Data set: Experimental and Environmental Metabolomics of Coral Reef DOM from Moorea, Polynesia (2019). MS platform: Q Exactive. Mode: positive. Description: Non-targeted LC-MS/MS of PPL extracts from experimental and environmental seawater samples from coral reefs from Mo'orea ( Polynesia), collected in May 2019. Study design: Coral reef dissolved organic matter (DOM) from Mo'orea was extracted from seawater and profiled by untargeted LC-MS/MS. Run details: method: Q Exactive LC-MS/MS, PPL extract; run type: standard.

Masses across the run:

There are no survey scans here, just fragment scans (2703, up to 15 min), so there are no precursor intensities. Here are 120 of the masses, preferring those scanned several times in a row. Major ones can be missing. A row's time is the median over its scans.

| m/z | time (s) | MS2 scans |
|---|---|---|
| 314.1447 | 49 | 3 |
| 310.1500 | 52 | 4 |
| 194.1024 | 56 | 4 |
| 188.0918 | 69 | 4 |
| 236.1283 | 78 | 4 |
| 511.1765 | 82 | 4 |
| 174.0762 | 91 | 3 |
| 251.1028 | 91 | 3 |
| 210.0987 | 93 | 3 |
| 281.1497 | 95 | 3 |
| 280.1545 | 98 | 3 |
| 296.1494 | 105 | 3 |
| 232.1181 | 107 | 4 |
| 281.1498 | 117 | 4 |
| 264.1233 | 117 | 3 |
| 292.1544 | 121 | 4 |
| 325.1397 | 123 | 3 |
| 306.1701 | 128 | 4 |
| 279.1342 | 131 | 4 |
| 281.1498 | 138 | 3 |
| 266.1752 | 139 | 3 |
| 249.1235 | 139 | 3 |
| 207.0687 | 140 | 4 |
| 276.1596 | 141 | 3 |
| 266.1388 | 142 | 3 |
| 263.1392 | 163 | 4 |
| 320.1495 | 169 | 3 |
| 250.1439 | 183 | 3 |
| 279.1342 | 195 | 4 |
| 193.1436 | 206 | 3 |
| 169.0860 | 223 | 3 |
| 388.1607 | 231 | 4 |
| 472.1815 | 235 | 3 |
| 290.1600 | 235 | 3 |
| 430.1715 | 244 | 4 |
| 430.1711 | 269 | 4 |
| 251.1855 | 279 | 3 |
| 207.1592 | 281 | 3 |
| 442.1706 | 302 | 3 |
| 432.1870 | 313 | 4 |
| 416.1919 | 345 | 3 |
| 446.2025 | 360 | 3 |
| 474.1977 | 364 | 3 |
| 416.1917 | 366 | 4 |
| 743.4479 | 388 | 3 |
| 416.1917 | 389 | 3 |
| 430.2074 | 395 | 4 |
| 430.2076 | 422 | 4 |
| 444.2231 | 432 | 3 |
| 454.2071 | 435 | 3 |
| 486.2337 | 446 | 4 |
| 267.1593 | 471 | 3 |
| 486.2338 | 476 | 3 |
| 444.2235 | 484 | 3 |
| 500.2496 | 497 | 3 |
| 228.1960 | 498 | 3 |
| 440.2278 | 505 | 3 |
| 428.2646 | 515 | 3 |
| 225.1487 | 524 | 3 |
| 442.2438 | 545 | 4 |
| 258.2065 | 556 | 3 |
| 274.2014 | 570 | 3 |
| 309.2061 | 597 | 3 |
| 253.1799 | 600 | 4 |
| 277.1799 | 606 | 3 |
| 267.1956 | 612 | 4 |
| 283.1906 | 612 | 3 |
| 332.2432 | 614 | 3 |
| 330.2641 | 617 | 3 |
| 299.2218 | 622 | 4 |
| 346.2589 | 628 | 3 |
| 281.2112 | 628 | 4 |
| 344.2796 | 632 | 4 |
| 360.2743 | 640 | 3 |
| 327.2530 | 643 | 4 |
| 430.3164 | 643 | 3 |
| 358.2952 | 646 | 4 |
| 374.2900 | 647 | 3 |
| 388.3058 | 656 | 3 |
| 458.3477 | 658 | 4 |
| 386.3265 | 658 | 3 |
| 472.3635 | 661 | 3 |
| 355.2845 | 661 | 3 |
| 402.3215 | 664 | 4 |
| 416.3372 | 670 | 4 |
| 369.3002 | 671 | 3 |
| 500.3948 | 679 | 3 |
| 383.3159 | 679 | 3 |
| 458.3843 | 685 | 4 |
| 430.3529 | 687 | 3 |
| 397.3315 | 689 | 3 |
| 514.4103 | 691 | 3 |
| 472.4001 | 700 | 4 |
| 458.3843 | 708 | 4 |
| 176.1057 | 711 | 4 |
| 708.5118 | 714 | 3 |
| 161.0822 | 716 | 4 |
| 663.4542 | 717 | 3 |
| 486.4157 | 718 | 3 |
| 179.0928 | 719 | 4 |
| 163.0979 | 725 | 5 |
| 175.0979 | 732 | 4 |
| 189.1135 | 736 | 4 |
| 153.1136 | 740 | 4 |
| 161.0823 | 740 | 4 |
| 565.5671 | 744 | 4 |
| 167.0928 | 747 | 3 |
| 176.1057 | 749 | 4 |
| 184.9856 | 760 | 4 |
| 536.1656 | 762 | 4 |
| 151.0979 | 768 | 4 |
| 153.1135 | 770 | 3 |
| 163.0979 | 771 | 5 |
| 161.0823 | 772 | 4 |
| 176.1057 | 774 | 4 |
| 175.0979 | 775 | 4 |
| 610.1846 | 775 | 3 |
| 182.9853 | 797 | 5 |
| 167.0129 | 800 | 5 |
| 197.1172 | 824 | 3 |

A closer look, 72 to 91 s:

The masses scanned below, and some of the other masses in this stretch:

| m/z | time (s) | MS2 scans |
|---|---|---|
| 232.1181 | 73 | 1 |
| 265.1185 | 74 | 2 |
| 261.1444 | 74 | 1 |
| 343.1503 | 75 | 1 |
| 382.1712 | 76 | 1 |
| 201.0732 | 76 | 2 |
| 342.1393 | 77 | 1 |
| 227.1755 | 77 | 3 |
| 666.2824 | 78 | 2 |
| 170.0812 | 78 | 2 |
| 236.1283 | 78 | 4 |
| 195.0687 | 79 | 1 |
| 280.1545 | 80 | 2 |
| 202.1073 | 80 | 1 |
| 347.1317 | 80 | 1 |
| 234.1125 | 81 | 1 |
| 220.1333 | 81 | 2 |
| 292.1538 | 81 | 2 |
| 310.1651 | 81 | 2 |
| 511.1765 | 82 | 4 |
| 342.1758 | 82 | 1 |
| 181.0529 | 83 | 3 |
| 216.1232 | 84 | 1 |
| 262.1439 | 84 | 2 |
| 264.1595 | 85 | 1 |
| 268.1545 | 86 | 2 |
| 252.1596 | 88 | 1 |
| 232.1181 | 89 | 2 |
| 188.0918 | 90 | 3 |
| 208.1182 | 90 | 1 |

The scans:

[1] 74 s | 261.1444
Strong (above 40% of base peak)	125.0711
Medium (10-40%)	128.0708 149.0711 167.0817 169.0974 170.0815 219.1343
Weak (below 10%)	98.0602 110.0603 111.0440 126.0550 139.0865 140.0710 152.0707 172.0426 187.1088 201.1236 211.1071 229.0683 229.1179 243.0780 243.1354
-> Likely formula C11H20N2O5 ([M+H]+, ion C11H21N2O5+). Estimated probability 0.91.
Fragment ions: 229.1179 C10H17N2O4+ (loss of CH4O) | 219.1343 C9H19N2O4+ (loss of C2H2O) | 211.1071 C10H15N2O3+ | 201.1236 C9H17N2O3+ (loss of C2H4O2) | 170.0815 C8H12NO3+ (loss of C3H9NO2) | 169.0974 C8H13N2O2+ (loss of C3H8O3) | 167.0817 C8H11N2O2+ | 152.0707 C8H10NO2+ | 149.0711 C8H9N2O+ | 140.0710 C7H10NO2+ (loss of C4H11NO3) | 128.0708 C6H10NO2+ (loss of C5H11NO3) | 125.0711 C6H9N2O+ (loss of C5H12O4) | 110.0603 C6H8NO+ (loss of C5H13NO4)

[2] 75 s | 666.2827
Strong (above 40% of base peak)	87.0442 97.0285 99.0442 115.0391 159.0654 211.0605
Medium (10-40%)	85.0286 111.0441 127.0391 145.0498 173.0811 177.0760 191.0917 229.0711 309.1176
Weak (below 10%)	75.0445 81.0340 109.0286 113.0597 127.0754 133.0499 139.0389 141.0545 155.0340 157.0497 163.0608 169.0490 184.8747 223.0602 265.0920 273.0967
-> Likely formula C25H44O19 ([M+NH4]+, ion C25H48NO19+). Estimated probability 0.98. Likely class: Organooxygen compounds.
Fragment ions: 309.1176 C12H21O9+ | 273.0967 C12H17O7+ | 265.0920 C10H17O8+ | 229.0711 C10H13O6+ | 223.0602 C11H11O5+ | 211.0605 C10H11O5+ | 191.0917 C8H15O5+ | 177.0760 C7H13O5+ | 173.0811 C8H13O4+ | 169.0490 C8H9O4+ | 159.0654 C7H11O4+ | 157.0497 C7H9O4+ | 155.0340 C7H7O4+ | 145.0498 C6H9O4+ | 141.0545 C7H9O3+ | 139.0389 C7H7O3+ | 127.0754 C7H11O2+ | 127.0391 C6H7O3+ | 115.0391 C5H7O3+ | 113.0597 C6H9O2+ | 111.0441 C6H7O2+ | 109.0286 C6H5O2+ | 99.0442 C5H7O2+ | 97.0285 C5H5O2+ | 87.0442 C4H7O2+ | 85.0286 C4H5O2+ | 81.0340 C5H5O+ | 75.0445 C3H7O2+

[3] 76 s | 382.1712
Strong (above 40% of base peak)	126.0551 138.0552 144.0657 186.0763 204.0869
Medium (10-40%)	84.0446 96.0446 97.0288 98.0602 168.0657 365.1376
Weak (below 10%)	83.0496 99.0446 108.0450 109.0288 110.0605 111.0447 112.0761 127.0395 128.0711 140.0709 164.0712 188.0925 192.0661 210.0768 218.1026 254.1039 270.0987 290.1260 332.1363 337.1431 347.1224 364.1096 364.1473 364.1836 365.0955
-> Likely formula C15H27NO10 ([M+H]+, ion C15H28NO10+). Estimated probability 0.98. Likely class: Organooxygen compounds.
Fragment ions: 218.1026 C9H16NO5+ (loss of C6H12O5) | 210.0768 C10H12NO4+ | 204.0869 C8H14NO5+ (loss of C7H14O5) | 192.0661 C10H10NO3+ | 188.0925 C8H14NO4+ (loss of C7H14O6) | 186.0763 C8H12NO4+ (loss of C7H16O6) | 168.0657 C8H10NO3+ | 164.0712 C9H10NO2+ | 144.0657 C6H10NO3+ | 140.0709 C7H10NO2+ | 138.0552 C7H8NO2+ | 128.0711 C6H10NO2+ | 127.0395 C6H7O3+ | 126.0551 C6H8NO2+ | 112.0761 C6H10NO+ | 111.0447 C6H7O2+ | 110.0605 C6H8NO+ | 108.0450 C6H6NO+ | 99.0446 C5H7O2+ | 98.0602 C5H8NO+ | 97.0288 C5H5O2+ | 96.0446 C5H6NO+ | 84.0446 C4H6NO+ | 83.0496 C5H7O+

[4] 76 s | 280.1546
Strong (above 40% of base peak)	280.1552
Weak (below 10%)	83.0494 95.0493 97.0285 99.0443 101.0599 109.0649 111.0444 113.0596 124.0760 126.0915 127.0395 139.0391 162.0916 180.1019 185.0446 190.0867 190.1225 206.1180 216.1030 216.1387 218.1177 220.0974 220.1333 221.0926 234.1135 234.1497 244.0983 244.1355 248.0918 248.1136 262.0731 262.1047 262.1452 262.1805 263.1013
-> The ion is C15H22NO4+. Estimated probability 0.98.
Fragment ions: 280.1552 precursor | 234.1497 C14H20NO2+ (loss of CH2O2) | 234.1135 C13H16NO3+ (loss of C2H6O) | 220.1333 C13H18NO2+ (loss of C2H4O2) | 220.0974 C12H14NO3+ (loss of C3H8O) | 218.1177 C13H16NO2+ (loss of C2H6O2) | 216.1387 C14H18NO+ (loss of CH2O2 + H2O) | 216.1030 C13H14NO2+ | 206.1180 C12H16NO2+ (loss of C3H6O2) | 190.1225 C12H16NO+ (loss of C3H6O3) | 190.0867 C11H12NO2+ (loss of C4H10O2) | 180.1019 C10H14NO2+ (loss of C5H8O2) | 162.0916 C10H12NO+ (loss of C5H10O3) | 139.0391 C7H7O3+ (loss of C8H15NO) | 127.0395 C6H7O3+ (loss of C9H15NO) | 126.0915 C7H12NO+ (loss of C8H10O3) | 124.0760 C7H10NO+ (loss of C8H12O3) | 113.0596 C6H9O2+ (loss of C9H13NO2) | 111.0444 C6H7O2+ (loss of C9H15NO2) | 109.0649 C7H9O+ (loss of C8H13NO3) | 101.0599 C5H9O2+ (loss of C10H13NO2) | 99.0443 C5H7O2+ (loss of C10H15NO2) | 97.0285 C5H5O2+ (loss of C10H17NO2) | 95.0493 C6H7O+ (loss of C9H15NO3) | 83.0494 C5H7O+ (loss of C10H15NO3)

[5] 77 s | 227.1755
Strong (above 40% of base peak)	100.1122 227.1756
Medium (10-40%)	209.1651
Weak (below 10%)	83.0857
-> The ion is C12H23N2O2+. Estimated probability 1.00.
Fragment ions: 227.1756 precursor | 209.1651 C12H21N2O+ (loss of H2O) | 100.1122 C6H14N+ (loss of C6H9NO2)

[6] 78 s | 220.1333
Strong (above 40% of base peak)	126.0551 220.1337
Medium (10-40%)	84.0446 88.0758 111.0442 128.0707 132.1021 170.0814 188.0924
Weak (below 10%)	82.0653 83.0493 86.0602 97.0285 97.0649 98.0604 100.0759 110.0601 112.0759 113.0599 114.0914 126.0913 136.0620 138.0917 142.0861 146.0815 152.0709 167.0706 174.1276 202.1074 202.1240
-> The ion is C13H18NO2+. Estimated probability 0.98.
Fragment ions: 220.1337 precursor | 174.1276 C12H16N+ (loss of CH2O2) | 152.0709 C8H10NO2+ (loss of C5H8) | 138.0917 C8H12NO+ (loss of C5H6O) | 132.1021 C6H14NO2+ (loss of C7H4) | 128.0707 C6H10NO2+ (loss of C7H8) | 126.0913 C7H12NO+ (loss of C6H6O) | 126.0551 C6H8NO2+ (loss of C7H10) | 114.0914 C6H12NO+ (loss of C7H6O) | 113.0599 C6H9O2+ (loss of C7H9N) | 111.0442 C6H7O2+ (loss of C7H11N) | 110.0601 C6H8NO+ (loss of C7H10O) | 98.0604 C5H8NO+ (loss of C8H10O) | 88.0758 C4H10NO+ (loss of C9H8O) | 86.0602 C4H8NO+ (loss of C9H10O) | 84.0446 C4H6NO+ (loss of C9H12O) | 83.0493 C5H7O+ (loss of C8H11NO)

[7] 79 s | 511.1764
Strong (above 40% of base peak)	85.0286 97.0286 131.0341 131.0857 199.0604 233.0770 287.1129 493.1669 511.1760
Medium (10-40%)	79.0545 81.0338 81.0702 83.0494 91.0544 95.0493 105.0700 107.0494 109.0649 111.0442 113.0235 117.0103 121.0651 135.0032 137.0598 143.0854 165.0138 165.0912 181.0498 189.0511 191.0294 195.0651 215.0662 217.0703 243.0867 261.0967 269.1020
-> Tentative formulas, best first: C19H31N2O14+, score 0.74. Under C19H31N2O14+: fragment formulas: 493.1669 C19H29N2O13+, 287.1129 C13H19O7+, 269.1020 C13H17O6+, 261.0967 C11H17O7+, 243.0867 C11H15O6+, 233.0770 C8H13N2O6+, 217.0703 C9H13O6+, 215.0662 C8H11N2O5+, 199.0604 C9H11O5+, 195.0651 C10H11O4+, 191.0294 C5H7N2O6+, 189.0511 C6H9N2O5+, 181.0498 C9H9O4+, 165.0912 C10H13O2+, 165.0138 C3H5N2O6+, 143.0854 C11H11+, 137.0598 C8H9O2+, 135.0032 C2H3N2O5+, 131.0857 C10H11+, 131.0341 C5H7O4+, 121.0651 C8H9O+, 113.0235 C5H5O3+, 111.0442 C6H7O2+, 109.0649 C7H9O+, 107.0494 C7H7O+, 105.0700 C8H9+, 97.0286 C5H5O2+, 95.0493 C6H7O+, 91.0544 C7H7+, 85.0286 C4H5O2+, 83.0494 C5H7O+, 81.0702 C6H9+, 81.0338 C5H5O+, 79.0545 C6H7+. Neutral losses: H2O to 493.1669.

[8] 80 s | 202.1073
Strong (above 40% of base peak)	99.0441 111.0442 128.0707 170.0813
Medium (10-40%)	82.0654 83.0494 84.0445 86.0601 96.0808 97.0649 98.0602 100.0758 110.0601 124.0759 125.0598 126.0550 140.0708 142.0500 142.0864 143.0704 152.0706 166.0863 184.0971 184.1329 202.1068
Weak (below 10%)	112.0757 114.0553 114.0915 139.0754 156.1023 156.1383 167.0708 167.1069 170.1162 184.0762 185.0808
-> The ion is C9H16NO4+. Estimated probability 1.00.
Fragment ions: 202.1068 precursor | 185.0808 C9H13O4+ (loss of NH3) | 184.0971 C9H14NO3+ (loss of H2O) | 170.0813 C8H12NO3+ (loss of CH4O) | 167.0708 C9H11O3+ (loss of H2O + NH3) | 166.0863 C9H12NO2+ (loss of 2 H2O) | 156.1023 C8H14NO2+ (loss of CH2O2) | 152.0706 C8H10NO2+ | 143.0704 C7H11O3+ (loss of C2H5NO) | 142.0864 C7H12NO2+ (loss of C2H4O2) | 142.0500 C6H8NO3+ (loss of C3H8O) | 140.0708 C7H10NO2+ (loss of C2H6O2) | 139.0754 C8H11O2+ (loss of CH5NO2) | 128.0707 C6H10NO2+ (loss of C3H6O2) | 126.0550 C6H8NO2+ (loss of C3H8O2) | 125.0598 C7H9O2+ (loss of C2H7NO2) | 124.0759 C7H10NO+ (loss of C2H6O3) | 114.0915 C6H12NO+ (loss of C3H4O3) | 114.0553 C5H8NO2+ (loss of C4H8O2) | 112.0757 C6H10NO+ (loss of C3H6O3) | 111.0442 C6H7O2+ (loss of C3H9NO2) | 110.0601 C6H8NO+ (loss of C3H8O3) | 100.0758 C5H10NO+ (loss of C4H6O3) | 99.0441 C5H7O2+ (loss of C4H9NO2) | 98.0602 C5H8NO+ (loss of C4H8O3) | 97.0649 C6H9O+ (loss of C3H7NO3) | 96.0808 C6H10N+ (loss of C3H6O4) | 86.0601 C4H8NO+ (loss of C5H8O3) | 84.0445 C4H6NO+ (loss of C5H10O3) | 83.0494 C5H7O+ (loss of C4H9NO3) | 82.0654 C5H8N+ (loss of C4H8O4)

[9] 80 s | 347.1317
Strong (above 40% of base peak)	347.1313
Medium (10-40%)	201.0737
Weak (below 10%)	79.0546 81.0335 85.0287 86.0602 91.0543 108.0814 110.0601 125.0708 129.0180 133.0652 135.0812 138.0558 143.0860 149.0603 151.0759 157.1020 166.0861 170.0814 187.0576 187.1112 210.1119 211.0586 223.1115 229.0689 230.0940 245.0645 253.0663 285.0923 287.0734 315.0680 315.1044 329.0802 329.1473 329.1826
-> Likely formula C13H24O9 ([M+Na]+, ion C13H24NaO9+). This ion alone may not settle the call. Estimated probability 0.84.
Fragment ions: 347.1313 precursor | 315.1044 C12H20NaO8+ (loss of CH4O) | 287.0734 C10H16NaO8+ (loss of C3H8O) | 229.0689 C8H14NaO6+ (loss of C5H10O3) | 211.0586 C8H12NaO5+ (loss of C5H12O4) | 201.0737 C7H14NaO5+ (loss of C6H10O4) | 187.1112 C13H15O+ | 187.0576 C6H12NaO5+ (loss of C7H12O4) | 157.1020 C12H13+ | 151.0759 C9H11O2+ | 149.0603 C9H9O2+ | 143.0860 C11H11+ | 135.0812 C9H11O+ | 133.0652 C9H9O+ | 129.0180 C5H5O4+ | 91.0543 C7H7+ | 85.0287 C4H5O2+ | 81.0335 C5H5O+ | 79.0546 C6H7+

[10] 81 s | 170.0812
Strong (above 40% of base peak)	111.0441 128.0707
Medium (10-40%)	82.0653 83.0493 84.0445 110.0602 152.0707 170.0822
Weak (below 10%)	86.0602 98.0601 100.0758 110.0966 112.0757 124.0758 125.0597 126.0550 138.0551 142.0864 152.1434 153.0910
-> The ion is C8H12NO3+. Estimated probability 1.00.
Fragment ions: 170.0822 precursor | 152.0707 C8H10NO2+ (loss of H2O) | 128.0707 C6H10NO2+ (loss of C2H2O) | 126.0550 C6H8NO2+ (loss of C2H4O) | 124.0758 C7H10NO+ (loss of CH2O2) | 111.0441 C6H7O2+ (loss of C2H5NO) | 110.0602 C6H8NO+ (loss of C2H4O2) | 100.0758 C5H10NO+ (loss of C3H2O2) | 98.0601 C5H8NO+ (loss of C3H4O2) | 86.0602 C4H8NO+ (loss of C4H4O2) | 84.0445 C4H6NO+ (loss of C4H6O2) | 83.0493 C5H7O+ (loss of C3H5NO2) | 82.0653 C5H8N+ (loss of C3H4O3)

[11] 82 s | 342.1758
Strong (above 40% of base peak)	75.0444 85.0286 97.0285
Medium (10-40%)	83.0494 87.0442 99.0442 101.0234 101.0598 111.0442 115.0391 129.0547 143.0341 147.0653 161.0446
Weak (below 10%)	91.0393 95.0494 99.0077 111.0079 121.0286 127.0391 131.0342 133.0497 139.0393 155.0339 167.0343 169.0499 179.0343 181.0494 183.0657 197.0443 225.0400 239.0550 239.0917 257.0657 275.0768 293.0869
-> Comes out with scan 9, and the two masses fit one molecule, C13H24O9, as [M+Na]+ there and [M+NH4]+ here. So this ion is probably C13H28NO9+.
Fragment ions: 183.0657 C9H11O4+ | 181.0494 C9H9O4+ | 179.0343 C9H7O4+ | 169.0499 C8H9O4+ | 167.0343 C8H7O4+ | 161.0446 C6H9O5+ | 155.0339 C7H7O4+ | 147.0653 C6H11O4+ (loss of C7H17NO5) | 143.0341 C6H7O4+ | 139.0393 C7H7O3+ | 133.0497 C5H9O4+ | 131.0342 C5H7O4+ | 129.0547 C6H9O3+ | 127.0391 C6H7O3+ | 121.0286 C7H5O2+ | 115.0391 C5H7O3+ | 111.0442 C6H7O2+ | 111.0079 C5H3O3+ | 101.0598 C5H9O2+ | 101.0234 C4H5O3+ | 99.0442 C5H7O2+ | 99.0077 C4H3O3+ | 97.0285 C5H5O2+ | 91.0393 C3H7O3+ | 87.0442 C4H7O2+ | 85.0286 C4H5O2+ | 83.0494 C5H7O+ | 75.0444 C3H7O2+

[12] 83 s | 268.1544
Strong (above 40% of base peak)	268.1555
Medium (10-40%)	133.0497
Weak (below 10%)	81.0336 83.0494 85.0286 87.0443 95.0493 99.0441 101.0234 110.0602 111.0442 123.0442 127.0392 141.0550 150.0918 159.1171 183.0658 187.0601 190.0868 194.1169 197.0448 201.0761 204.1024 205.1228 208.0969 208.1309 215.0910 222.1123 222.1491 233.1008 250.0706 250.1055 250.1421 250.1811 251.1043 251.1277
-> The ion is C14H22NO4+. Estimated probability 1.00.
Fragment ions: 268.1555 precursor | 251.1277 C14H19O4+ (loss of NH3) | 222.1491 C13H20NO2+ (loss of CH2O2) | 222.1123 C12H16NO3+ (loss of C2H6O) | 208.0969 C11H14NO3+ (loss of C3H8O) | 205.1228 C13H17O2+ (loss of CH5NO2) | 204.1024 C12H14NO2+ | 194.1169 C11H16NO2+ (loss of C3H6O2) | 190.0868 C11H12NO2+ | 183.0658 C9H11O4+ (loss of C5H11N) | 159.1171 C12H15+ (loss of C2H7NO4) | 150.0918 C9H12NO+ (loss of C5H10O3) | 141.0550 C7H9O3+ (loss of C7H13NO) | 133.0497 C5H9O4+ (loss of C9H13N) | 127.0392 C6H7O3+ (loss of C8H15NO) | 123.0442 C7H7O2+ (loss of C7H15NO2) | 111.0442 C6H7O2+ (loss of C8H15NO2) | 110.0602 C6H8NO+ (loss of C8H14O3) | 101.0234 C4H5O3+ (loss of C10H17NO) | 99.0441 C5H7O2+ (loss of C9H15NO2) | 95.0493 C6H7O+ (loss of C8H15NO3) | 87.0443 C4H7O2+ (loss of C10H15NO2) | 85.0286 C4H5O2+ (loss of C10H17NO2) | 83.0494 C5H7O+ (loss of C9H15NO3) | 81.0336 C5H5O+ (loss of C9H17NO3)

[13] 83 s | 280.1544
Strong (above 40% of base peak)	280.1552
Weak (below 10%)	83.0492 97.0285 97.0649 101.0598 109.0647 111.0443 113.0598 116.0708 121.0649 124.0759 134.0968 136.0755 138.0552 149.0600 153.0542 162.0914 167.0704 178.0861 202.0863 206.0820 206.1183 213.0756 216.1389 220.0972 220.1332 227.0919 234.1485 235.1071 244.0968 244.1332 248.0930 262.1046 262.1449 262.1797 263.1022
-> The ion is C15H22NO4+. Estimated probability 0.99.
Fragment ions: 280.1552 precursor | 262.1449 C15H20NO3+ (loss of H2O) | 244.1332 C15H18NO2+ (loss of 2 H2O) | 234.1485 C14H20NO2+ (loss of CH2O2) | 220.1332 C13H18NO2+ (loss of C2H4O2) | 220.0972 C12H14NO3+ (loss of C3H8O) | 216.1389 C14H18NO+ (loss of CH2O2 + H2O) | 206.1183 C12H16NO2+ (loss of C3H6O2) | 206.0820 C11H12NO3+ (loss of C4H10O) | 202.0863 C12H12NO2+ | 178.0861 C10H12NO2+ (loss of C5H10O2) | 167.0704 C9H11O3+ (loss of C6H11NO) | 162.0914 C10H12NO+ (loss of C5H10O3) | 153.0542 C8H9O3+ (loss of C7H13NO) | 149.0600 C9H9O2+ (loss of C6H13NO2) | 138.0552 C7H8NO2+ (loss of C8H14O2) | 136.0755 C8H10NO+ (loss of C7H12O3) | 134.0968 C9H12N+ (loss of C6H10O4) | 124.0759 C7H10NO+ (loss of C8H12O3) | 121.0649 C8H9O+ (loss of C7H13NO3) | 116.0708 C5H10NO2+ (loss of C10H12O2) | 113.0598 C6H9O2+ (loss of C9H13NO2) | 111.0443 C6H7O2+ (loss of C9H15NO2) | 109.0647 C7H9O+ (loss of C8H13NO3) | 101.0598 C5H9O2+ (loss of C10H13NO2) | 97.0649 C6H9O+ (loss of C9H13NO3) | 97.0285 C5H5O2+ (loss of C10H17NO2) | 83.0492 C5H7O+ (loss of C10H15NO3)

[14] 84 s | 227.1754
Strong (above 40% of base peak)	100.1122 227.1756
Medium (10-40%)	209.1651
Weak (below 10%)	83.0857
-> The ion is C12H23N2O2+. Estimated probability 1.00.
Fragment ions: 227.1756 precursor | 209.1651 C12H21N2O+ (loss of H2O) | 100.1122 C6H14N+ (loss of C6H9NO2) | 83.0857 C6H11+ (loss of C6H12N2O2)

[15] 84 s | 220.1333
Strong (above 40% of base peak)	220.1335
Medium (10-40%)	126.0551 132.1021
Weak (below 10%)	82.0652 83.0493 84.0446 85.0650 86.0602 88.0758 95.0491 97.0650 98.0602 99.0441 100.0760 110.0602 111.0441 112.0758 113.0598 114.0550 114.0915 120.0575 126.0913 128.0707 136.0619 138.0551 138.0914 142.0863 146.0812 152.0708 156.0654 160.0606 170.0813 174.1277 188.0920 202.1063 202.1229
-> The ion is C13H18NO2+. Estimated probability 0.98.
Fragment ions: 220.1335 precursor | 202.1229 C13H16NO+ (loss of H2O) | 174.1277 C12H16N+ (loss of CH2O2) | 152.0708 C8H10NO2+ (loss of C5H8) | 142.0863 C7H12NO2+ (loss of C6H6) | 138.0914 C8H12NO+ (loss of C5H6O) | 138.0551 C7H8NO2+ (loss of C6H10) | 132.1021 C6H14NO2+ (loss of C7H4) | 128.0707 C6H10NO2+ (loss of C7H8) | 126.0913 C7H12NO+ (loss of C6H6O) | 126.0551 C6H8NO2+ (loss of C7H10) | 114.0915 C6H12NO+ (loss of C7H6O) | 114.0550 C5H8NO2+ (loss of C8H10) | 113.0598 C6H9O2+ (loss of C7H9N) | 112.0758 C6H10NO+ (loss of C7H8O) | 111.0441 C6H7O2+ (loss of C7H11N) | 110.0602 C6H8NO+ (loss of C7H10O) | 100.0760 C5H10NO+ (loss of C8H8O) | 99.0441 C5H7O2+ (loss of C8H11N) | 98.0602 C5H8NO+ (loss of C8H10O) | 97.0650 C6H9O+ (loss of C7H9NO) | 95.0491 C6H7O+ (loss of C7H11NO) | 88.0758 C4H10NO+ (loss of C9H8O) | 86.0602 C4H8NO+ (loss of C9H10O) | 85.0650 C5H9O+ (loss of C8H9NO) | 84.0446 C4H6NO+ (loss of C9H12O) | 83.0493 C5H7O+ (loss of C8H11NO) | 82.0652 C5H8N+ (loss of C8H10O2)

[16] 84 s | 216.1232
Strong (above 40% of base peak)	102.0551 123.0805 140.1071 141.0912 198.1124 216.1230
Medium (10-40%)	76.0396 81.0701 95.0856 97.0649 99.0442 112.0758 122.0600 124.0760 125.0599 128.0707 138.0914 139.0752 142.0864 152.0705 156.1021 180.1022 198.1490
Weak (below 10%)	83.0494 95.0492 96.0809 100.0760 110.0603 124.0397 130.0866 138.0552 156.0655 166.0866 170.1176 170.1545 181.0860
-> The ion is C10H18NO4+. Estimated probability 1.00. Likely class: Carboxylic acids and derivatives.
Fragment ions: 216.1230 precursor | 198.1124 C10H16NO3+ (loss of H2O) | 181.0860 C10H13O3+ (loss of H2O + NH3) | 180.1022 C10H14NO2+ (loss of 2 H2O) | 170.1176 C9H16NO2+ (loss of CH2O2) | 166.0866 C9H12NO2+ | 156.1021 C8H14NO2+ (loss of C2H4O2) | 156.0655 C7H10NO3+ (loss of C3H8O) | 152.0705 C8H10NO2+ | 142.0864 C7H12NO2+ (loss of C3H6O2) | 141.0912 C8H13O2+ (loss of C2H5NO2) | 140.1071 C8H14NO+ (loss of C2H4O3) | 139.0752 C8H11O2+ (loss of C2H7NO2) | 138.0914 C8H12NO+ (loss of C2H6O3) | 138.0552 C7H8NO2+ | 130.0866 C6H12NO2+ (loss of C4H6O2) | 128.0707 C6H10NO2+ (loss of C4H8O2) | 125.0599 C7H9O2+ (loss of C3H9NO2) | 124.0760 C7H10NO+ (loss of C3H8O3) | 123.0805 C8H11O+ (loss of C2H7NO3) | 122.0600 C7H8NO+ | 112.0758 C6H10NO+ (loss of C4H8O3) | 110.0603 C6H8NO+ (loss of C4H10O3) | 102.0551 C4H8NO2+ (loss of C6H10O2) | 100.0760 C5H10NO+ (loss of C5H8O3) | 99.0442 C5H7O2+ (loss of C5H11NO2) | 97.0649 C6H9O+ (loss of C4H9NO3) | 96.0809 C6H10N+ (loss of C4H8O4) | 95.0856 C7H11+ (loss of C3H7NO4) | 95.0492 C6H7O+ (loss of C4H11NO3) | 83.0494 C5H7O+ (loss of C5H11NO3) | 81.0701 C6H9+ (loss of C4H9NO4) | 76.0396 C2H6NO2+ (loss of C8H12O2)

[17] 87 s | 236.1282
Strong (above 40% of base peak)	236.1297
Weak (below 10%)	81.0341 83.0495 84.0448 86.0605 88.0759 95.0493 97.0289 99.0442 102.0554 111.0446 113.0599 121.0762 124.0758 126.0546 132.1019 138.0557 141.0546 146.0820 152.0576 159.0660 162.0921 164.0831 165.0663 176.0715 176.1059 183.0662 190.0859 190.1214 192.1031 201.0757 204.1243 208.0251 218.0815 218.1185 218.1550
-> The ion is C13H18NO3+. Estimated probability 0.96.
Fragment ions: 236.1297 precursor | 218.1185 C13H16NO2+ (loss of H2O) | 192.1031 C11H14NO2+ (loss of C2H4O) | 190.0859 C11H12NO2+ (loss of C2H6O) | 176.0715 C10H10NO2+ (loss of C3H8O) | 164.0831 C10H12O2+• | 162.0921 C10H12NO+ (loss of C3H6O2) | 146.0820 C6H12NO3+ (loss of C7H6) | 141.0546 C7H9O3+ (loss of C6H9N) | 138.0557 C7H8NO2+ (loss of C6H10O) | 132.1019 C6H14NO2+ (loss of C7H4O) | 126.0546 C6H8NO2+ (loss of C7H10O) | 124.0758 C7H10NO+ (loss of C6H8O2) | 113.0599 C6H9O2+ (loss of C7H9NO) | 111.0446 C6H7O2+ (loss of C7H11NO) | 102.0554 C4H8NO2+ (loss of C9H10O) | 99.0442 C5H7O2+ (loss of C8H11NO) | 97.0289 C5H5O2+ (loss of C8H13NO) | 95.0493 C6H7O+ (loss of C7H11NO2) | 88.0759 C4H10NO+ (loss of C9H8O2) | 86.0605 C4H8NO+ (loss of C9H10O2) | 84.0448 C4H6NO+ (loss of C9H12O2) | 83.0495 C5H7O+ (loss of C8H11NO2) | 81.0341 C5H5O+ (loss of C8H13NO2)

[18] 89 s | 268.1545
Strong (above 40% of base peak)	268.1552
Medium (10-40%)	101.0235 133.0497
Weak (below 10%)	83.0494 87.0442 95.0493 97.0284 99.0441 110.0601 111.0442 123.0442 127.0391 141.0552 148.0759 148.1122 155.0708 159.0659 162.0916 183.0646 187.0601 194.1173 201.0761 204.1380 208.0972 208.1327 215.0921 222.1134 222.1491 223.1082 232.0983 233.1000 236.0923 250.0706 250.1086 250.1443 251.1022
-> The ion is C14H22NO4+. Estimated probability 1.00.
Fragment ions: 268.1552 precursor | 250.1443 C14H20NO3+ (loss of H2O) | 222.1491 C13H20NO2+ (loss of CH2O2) | 222.1134 C12H16NO3+ (loss of C2H6O) | 208.1327 C12H18NO2+ (loss of C2H4O2) | 208.0972 C11H14NO3+ (loss of C3H8O) | 204.1380 C13H18NO+ (loss of CH2O2 + H2O) | 194.1173 C11H16NO2+ (loss of C3H6O2) | 183.0646 C9H11O4+ (loss of C5H11N) | 162.0916 C10H12NO+ (loss of C4H10O3) | 159.0659 C7H11O4+ (loss of C7H11N) | 155.0708 C8H11O3+ (loss of C6H11NO) | 148.1122 C10H14N+ (loss of C4H8O4) | 148.0759 C9H10NO+ (loss of C5H12O3) | 141.0552 C7H9O3+ (loss of C7H13NO) | 133.0497 C5H9O4+ (loss of C9H13N) | 127.0391 C6H7O3+ (loss of C8H15NO) | 123.0442 C7H7O2+ (loss of C7H15NO2) | 111.0442 C6H7O2+ (loss of C8H15NO2) | 110.0601 C6H8NO+ (loss of C8H14O3) | 101.0235 C4H5O3+ (loss of C10H17NO) | 99.0441 C5H7O2+ (loss of C9H15NO2) | 97.0284 C5H5O2+ (loss of C9H17NO2) | 95.0493 C6H7O+ (loss of C8H15NO3) | 87.0442 C4H7O2+ (loss of C10H15NO2) | 83.0494 C5H7O+ (loss of C9H15NO3)

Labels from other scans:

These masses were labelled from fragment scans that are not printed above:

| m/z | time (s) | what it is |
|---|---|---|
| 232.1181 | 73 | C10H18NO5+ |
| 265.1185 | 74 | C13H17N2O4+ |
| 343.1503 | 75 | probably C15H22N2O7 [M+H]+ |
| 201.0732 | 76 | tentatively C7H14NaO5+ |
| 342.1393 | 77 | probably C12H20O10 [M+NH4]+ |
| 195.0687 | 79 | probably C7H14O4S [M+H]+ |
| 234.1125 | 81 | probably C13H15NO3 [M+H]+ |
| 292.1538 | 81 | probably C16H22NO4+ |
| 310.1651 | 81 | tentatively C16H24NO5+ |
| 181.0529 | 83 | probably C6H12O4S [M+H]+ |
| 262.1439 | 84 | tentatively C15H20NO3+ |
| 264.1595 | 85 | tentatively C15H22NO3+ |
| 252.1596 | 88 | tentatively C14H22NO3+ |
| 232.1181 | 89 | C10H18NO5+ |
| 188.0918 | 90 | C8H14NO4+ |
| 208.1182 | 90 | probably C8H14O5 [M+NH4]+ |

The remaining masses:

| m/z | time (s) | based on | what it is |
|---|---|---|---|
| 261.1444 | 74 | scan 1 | probably C11H20N2O5 [M+H]+ |
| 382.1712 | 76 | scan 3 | probably C15H27NO10 [M+H]+ |
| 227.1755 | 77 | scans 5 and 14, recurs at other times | C12H23N2O2+ (perhaps background, or a peak's tail) |
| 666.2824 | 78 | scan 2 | probably C25H44O19 [M+NH4]+ |
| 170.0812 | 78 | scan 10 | C8H12NO3+ |
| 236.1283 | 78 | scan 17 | C13H18NO3+ |
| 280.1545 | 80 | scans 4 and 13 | C15H22NO4+ |
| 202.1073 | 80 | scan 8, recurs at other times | C9H16NO4+ (perhaps background, or a peak's tail) |
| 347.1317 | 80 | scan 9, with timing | probably [M+Na]+ of the molecule that gives 342.1758 (C13H24O9) |
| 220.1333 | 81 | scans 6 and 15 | C13H18NO2+ |
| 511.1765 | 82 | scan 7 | unassigned |
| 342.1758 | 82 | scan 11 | probably C13H24O9 [M+NH4]+ |
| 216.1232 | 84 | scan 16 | C10H18NO4+ |
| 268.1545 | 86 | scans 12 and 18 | C14H22NO4+ |

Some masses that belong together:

- At 82 s, 2 masses probably come from one molecule, C13H24O9: 342.1758 [M+NH4]+ and 347.1317 [M+Na]+.